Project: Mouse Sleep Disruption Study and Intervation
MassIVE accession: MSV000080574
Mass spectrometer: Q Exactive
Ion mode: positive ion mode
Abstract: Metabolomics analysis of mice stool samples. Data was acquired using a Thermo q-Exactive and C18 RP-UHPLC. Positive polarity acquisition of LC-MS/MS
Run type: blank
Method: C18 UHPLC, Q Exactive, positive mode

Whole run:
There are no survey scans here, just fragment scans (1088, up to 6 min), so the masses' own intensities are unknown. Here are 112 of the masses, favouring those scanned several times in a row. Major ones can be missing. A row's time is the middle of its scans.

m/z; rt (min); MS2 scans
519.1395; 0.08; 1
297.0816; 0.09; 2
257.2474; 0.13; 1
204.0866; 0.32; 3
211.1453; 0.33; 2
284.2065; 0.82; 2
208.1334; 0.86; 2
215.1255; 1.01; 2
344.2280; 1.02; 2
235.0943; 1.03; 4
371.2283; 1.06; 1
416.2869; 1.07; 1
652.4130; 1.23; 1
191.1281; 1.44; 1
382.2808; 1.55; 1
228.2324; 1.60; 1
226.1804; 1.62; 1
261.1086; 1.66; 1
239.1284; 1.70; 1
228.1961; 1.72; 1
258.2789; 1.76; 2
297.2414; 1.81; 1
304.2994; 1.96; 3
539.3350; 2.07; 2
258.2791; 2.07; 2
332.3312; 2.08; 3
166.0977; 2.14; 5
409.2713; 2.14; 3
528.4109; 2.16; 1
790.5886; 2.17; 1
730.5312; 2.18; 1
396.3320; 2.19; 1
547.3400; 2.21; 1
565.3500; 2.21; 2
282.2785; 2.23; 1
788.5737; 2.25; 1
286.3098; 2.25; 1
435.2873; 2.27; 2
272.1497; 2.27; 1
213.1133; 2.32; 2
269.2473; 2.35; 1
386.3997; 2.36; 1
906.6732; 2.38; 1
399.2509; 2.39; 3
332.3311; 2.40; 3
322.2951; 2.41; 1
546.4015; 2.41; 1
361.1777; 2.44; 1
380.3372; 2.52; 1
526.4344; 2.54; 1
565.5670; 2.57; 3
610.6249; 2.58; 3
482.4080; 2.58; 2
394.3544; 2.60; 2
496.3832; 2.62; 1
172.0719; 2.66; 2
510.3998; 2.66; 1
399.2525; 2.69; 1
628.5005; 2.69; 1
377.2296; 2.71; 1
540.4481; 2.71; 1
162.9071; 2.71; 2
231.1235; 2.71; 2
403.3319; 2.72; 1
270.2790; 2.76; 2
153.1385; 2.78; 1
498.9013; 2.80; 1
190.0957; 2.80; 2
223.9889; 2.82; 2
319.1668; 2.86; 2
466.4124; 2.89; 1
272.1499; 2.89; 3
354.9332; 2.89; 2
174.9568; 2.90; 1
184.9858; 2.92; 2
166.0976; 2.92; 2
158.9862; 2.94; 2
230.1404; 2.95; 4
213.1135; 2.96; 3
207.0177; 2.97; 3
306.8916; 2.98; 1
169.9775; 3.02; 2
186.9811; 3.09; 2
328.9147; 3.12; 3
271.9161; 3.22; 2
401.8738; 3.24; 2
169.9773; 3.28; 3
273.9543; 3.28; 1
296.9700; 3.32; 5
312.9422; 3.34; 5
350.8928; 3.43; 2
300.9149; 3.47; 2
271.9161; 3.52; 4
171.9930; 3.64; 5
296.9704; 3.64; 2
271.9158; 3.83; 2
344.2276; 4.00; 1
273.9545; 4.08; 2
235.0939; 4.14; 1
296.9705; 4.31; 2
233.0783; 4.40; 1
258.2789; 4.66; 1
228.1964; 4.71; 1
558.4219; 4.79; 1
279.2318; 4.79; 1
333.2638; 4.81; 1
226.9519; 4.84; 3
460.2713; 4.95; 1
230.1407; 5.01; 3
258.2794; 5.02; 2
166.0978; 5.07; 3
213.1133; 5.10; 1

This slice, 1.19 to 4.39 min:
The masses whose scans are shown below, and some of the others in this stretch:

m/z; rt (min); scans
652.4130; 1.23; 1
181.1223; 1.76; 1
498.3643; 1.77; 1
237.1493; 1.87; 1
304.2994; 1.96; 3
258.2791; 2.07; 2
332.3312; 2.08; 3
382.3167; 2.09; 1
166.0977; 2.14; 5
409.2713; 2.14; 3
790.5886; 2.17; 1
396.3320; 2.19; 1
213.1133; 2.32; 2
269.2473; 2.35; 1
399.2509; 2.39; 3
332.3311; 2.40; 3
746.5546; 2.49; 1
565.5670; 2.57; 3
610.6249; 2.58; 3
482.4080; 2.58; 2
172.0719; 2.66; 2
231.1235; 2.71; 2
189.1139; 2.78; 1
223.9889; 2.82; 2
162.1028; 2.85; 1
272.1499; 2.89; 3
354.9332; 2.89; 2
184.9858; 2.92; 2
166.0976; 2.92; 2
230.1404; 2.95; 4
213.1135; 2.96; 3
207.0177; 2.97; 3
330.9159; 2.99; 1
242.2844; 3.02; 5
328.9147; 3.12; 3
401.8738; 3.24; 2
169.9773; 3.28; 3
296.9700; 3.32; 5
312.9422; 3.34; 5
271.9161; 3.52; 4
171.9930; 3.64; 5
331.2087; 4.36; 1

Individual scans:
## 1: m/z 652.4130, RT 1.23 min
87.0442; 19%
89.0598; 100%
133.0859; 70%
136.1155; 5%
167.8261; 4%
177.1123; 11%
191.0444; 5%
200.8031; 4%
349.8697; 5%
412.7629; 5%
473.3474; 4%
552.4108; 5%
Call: Likely HO-PEG14-OH, OCCOCCOCCOCCOCCOCCOCCOCCOCCOCCOCCOCCOCCOCCO (C28H58O15, [M+NH4]+). Class: Organooxygen compounds.
Peak formulas, by exact mass: 473.3474 C26H49O7+ | 177.1123 C8H17O4+ | 133.0859 C6H13O3+ | 89.0598 C4H9O2+ | 87.0442 C4H7O2+
Ranked candidates for C28H58O15 [M+NH4]+: HO-PEG14-OH, OCCOCCOCCOCCOCCOCCOCCOCCOCCOCCOCCOCCOCCOCCO (84%) | something else (16%)

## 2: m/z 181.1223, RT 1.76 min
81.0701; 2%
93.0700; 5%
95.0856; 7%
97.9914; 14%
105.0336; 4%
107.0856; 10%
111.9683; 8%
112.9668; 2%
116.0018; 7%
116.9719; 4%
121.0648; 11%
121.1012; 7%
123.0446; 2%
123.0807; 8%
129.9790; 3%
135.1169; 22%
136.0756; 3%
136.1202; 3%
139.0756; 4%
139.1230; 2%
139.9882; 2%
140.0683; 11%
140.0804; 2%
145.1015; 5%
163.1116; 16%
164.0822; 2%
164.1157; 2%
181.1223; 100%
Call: Likely formula C11H16O2 ([M+H]+, ion C11H17O2+).
Peak formulas, by exact mass: 181.1223 C11H17O2+ (precursor) | 163.1116 C11H15O+ | 145.1015 C11H13+ | 139.0756 C8H11O2+ | 135.1169 C10H15+ | 123.0807 C8H11O+ | 123.0446 C7H7O2+ | 121.1012 C9H13+ | 121.0648 C8H9O+ | 107.0856 C8H11+ | 95.0856 C7H11+ | 93.0700 C7H9+ | 81.0701 C6H9+
Ranked candidates for C11H16O2 [M+H]+: Dihydroactinidiolide, CC1(C)CCCC2(C)OC(=O)C=C12 (21%) | something else (79%)

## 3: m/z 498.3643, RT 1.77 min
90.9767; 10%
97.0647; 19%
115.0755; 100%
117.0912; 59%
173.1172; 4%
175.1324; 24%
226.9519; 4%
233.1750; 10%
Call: Likely formula C24H48O9 ([M+NH4]+, ion C24H52NO9+).
Peak formulas, by exact mass: 233.1750 C12H25O4+ | 175.1324 C9H19O3+ | 173.1172 C9H17O3+ | 117.0912 C6H13O2+ | 115.0755 C6H11O2+ | 97.0647 C6H9O+

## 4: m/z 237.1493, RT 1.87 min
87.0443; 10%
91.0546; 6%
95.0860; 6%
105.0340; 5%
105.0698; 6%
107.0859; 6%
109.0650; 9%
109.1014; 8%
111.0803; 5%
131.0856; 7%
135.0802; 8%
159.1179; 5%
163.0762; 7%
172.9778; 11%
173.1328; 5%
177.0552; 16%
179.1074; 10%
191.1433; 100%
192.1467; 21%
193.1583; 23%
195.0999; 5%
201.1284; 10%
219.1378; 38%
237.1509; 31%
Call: Ion formula C14H21O3+; adduct and structure open.
Peak formulas, by exact mass: 237.1509 C14H21O3+ (precursor) | 219.1378 C14H19O2+ | 201.1284 C14H17O+ | 193.1583 C13H21O+ | 191.1433 C13H19O+ | 179.1074 C11H15O2+ | 173.1328 C13H17+ | 163.0762 C10H11O2+ | 159.1179 C12H15+ | 135.0802 C9H11O+ | 131.0856 C10H11+ | 111.0803 C7H11O+ | 109.1014 C8H13+ | 109.0650 C7H9O+ | 107.0859 C8H11+ | 105.0698 C8H9+ | 105.0340 C7H5O+ | 95.0860 C7H11+ | 91.0546 C7H7+ | 87.0443 C4H7O2+

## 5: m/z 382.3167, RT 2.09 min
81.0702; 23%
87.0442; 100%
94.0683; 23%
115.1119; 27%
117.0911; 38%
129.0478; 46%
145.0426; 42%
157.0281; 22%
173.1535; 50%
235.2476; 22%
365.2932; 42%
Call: Fragments with one fitting formula: 87.0442 C4H7O2+, 81.0702 C6H9+.

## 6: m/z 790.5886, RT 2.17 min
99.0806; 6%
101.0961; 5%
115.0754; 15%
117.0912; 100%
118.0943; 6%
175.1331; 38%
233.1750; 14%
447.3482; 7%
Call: Likely formula C39H80O14 ([M+NH4]+, ion C39H84NO14+). Class: Organooxygen compounds.
Peak formulas, by exact mass: 233.1750 C12H25O4+ | 175.1331 C9H19O3+ | 117.0912 C6H13O2+ | 115.0754 C6H11O2+ | 101.0961 C6H13O+ | 99.0806 C6H11O+
Ranked candidates for C39H80O14 [M+NH4]+: CC(O)COC(C)COC(C)COC(C)COC(C)COC(C)COC(C)COC(C)COC(C)COC(C)COC(C)COC(C)COC(C)CO (62%) | something else (38%)

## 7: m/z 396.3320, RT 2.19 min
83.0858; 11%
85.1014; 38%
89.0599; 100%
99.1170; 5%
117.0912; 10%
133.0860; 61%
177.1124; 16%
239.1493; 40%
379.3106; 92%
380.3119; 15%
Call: Likely formula C20H42O6 ([M+NH4]+, ion C20H46NO6+). Class: Organooxygen compounds.
Peak formulas, by exact mass: 239.1493 C10H23O6+ | 177.1124 C8H17O4+ | 133.0860 C6H13O3+ | 117.0912 C6H13O2+ | 99.1170 C7H15+ | 89.0599 C4H9O2+ | 85.1014 C6H13+ | 83.0858 C6H11+
Ranked candidates for C20H42O6 [M+NH4]+: 2-[2-[2-[2-(2-decoxyethoxy)ethoxy]ethoxy]ethoxy]ethanol, CCCCCCCCCCOCCOCCOCCOCCOCCO (27%) | CCCCCCC(C)CCOCCOCCOCCOCCOCCO (7%) | CCC(C)CCCCCCOCCOCCOCCOCCOCCO (6%) | CC(C)CCCC(C)CCOCCOCCOCCOCCOCCO (5%) | CC(C)CCCCCCCOCCOCCOCCOCCOCCO (3%) | something else (52%)

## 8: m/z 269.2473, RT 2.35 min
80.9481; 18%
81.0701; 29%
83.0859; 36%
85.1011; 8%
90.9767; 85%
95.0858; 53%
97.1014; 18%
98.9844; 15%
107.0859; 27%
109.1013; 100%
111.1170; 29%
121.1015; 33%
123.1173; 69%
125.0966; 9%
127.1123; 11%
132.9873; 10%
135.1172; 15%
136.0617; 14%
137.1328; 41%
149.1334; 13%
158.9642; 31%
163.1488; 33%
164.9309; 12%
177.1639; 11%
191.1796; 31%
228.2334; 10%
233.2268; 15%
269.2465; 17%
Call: Likely formula C17H32O2 ([M+H]+, ion C17H33O2+).
Peak formulas, by exact mass: 269.2465 C17H33O2+ (precursor) | 233.2268 C17H29+ | 191.1796 C14H23+ | 137.1328 C10H17+ | 135.1172 C10H15+ | 127.1123 C8H15O+ | 125.0966 C8H13O+ | 123.1173 C9H15+ | 121.1015 C9H13+ | 111.1170 C8H15+ | 109.1013 C8H13+ | 107.0859 C8H11+ | 97.1014 C7H13+ | 95.0858 C7H11+ | 85.1011 C6H13+ | 83.0859 C6H11+ | 81.0701 C6H9+

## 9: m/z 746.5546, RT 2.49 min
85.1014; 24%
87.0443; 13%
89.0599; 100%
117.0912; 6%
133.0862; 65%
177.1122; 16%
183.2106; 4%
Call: Fragments with one fitting formula: 89.0599 C4H9O2+, 87.0443 C4H7O2+, 85.1014 C6H13+.

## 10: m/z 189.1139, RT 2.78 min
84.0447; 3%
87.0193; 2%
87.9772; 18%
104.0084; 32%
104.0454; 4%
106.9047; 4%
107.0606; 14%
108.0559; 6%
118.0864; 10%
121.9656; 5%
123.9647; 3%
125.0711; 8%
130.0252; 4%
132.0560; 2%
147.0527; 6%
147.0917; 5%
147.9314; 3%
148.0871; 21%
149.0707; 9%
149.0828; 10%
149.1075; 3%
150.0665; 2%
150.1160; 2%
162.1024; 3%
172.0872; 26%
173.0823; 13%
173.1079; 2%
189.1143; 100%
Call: Tentative composition C10H13N4+.

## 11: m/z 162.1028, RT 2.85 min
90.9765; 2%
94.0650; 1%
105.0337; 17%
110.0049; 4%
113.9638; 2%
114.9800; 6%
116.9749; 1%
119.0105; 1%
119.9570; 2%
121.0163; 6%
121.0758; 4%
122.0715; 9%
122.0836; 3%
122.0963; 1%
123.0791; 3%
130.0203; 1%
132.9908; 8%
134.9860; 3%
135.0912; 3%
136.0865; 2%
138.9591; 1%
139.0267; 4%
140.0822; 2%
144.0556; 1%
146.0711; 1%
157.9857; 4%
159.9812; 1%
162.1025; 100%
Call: Ion formula C9H12N3+; adduct and structure open. A better scan would help confirm this.

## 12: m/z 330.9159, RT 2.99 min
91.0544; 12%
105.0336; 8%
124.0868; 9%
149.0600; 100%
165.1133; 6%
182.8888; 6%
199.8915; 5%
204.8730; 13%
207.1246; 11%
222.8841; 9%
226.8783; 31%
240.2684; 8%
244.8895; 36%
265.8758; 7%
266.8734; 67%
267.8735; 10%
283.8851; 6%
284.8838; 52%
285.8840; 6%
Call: Reads as inorganic or metal-containing ion.

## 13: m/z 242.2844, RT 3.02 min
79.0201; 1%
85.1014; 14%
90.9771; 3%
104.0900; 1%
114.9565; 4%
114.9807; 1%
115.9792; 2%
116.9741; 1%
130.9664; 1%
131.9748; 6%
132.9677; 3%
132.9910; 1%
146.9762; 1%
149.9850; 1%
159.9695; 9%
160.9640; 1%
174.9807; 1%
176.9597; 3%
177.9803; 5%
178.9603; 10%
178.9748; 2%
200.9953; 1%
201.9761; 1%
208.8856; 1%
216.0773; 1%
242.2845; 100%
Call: Tentative composition C16H36N+.

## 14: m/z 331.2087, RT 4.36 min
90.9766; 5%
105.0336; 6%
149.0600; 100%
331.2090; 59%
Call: Not annotated.

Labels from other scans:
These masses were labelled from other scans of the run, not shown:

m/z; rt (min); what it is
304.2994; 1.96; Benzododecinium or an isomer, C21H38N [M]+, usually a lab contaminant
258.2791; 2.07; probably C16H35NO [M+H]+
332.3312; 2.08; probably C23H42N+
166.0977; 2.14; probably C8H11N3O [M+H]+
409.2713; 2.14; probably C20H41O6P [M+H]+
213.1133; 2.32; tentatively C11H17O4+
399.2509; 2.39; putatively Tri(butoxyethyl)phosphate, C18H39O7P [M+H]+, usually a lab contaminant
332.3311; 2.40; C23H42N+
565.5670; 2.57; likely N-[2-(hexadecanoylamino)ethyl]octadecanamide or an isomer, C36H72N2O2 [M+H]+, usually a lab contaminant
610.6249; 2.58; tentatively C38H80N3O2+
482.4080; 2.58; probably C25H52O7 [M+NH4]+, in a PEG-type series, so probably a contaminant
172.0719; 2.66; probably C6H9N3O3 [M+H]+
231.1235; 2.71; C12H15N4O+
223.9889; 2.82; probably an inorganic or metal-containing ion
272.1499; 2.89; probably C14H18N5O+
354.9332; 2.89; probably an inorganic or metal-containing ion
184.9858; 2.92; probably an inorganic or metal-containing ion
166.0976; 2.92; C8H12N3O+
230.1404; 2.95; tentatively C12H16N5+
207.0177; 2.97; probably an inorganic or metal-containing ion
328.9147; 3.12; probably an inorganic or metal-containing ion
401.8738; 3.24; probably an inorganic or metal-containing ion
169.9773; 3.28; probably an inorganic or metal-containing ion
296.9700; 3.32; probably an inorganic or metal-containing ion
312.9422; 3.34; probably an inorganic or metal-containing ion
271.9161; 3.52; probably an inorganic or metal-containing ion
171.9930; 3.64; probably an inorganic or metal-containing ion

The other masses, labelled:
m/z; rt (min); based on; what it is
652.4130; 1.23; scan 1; likely HO-PEG14-OH, C28H58O15 [M+NH4]+, usually a lab contaminant
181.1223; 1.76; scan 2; probably C11H16O2 [M+H]+
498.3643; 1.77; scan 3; probably C24H48O9 [M+NH4]+
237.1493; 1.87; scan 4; C14H21O3+
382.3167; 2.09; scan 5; unknown
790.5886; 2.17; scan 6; probably C39H80O14 [M+NH4]+
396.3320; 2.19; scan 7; probably C20H42O6 [M+NH4]+, in a PEG-type series, so probably a contaminant
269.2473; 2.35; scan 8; probably C17H32O2 [M+H]+
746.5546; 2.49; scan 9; unknown
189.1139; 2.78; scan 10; tentatively C10H13N4+
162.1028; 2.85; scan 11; probably C9H12N3+
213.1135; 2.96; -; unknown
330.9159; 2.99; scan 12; probably an inorganic or metal-containing ion
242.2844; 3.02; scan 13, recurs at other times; tentatively C16H36N+ (perhaps background, or a peak's tail)
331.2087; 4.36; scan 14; unknown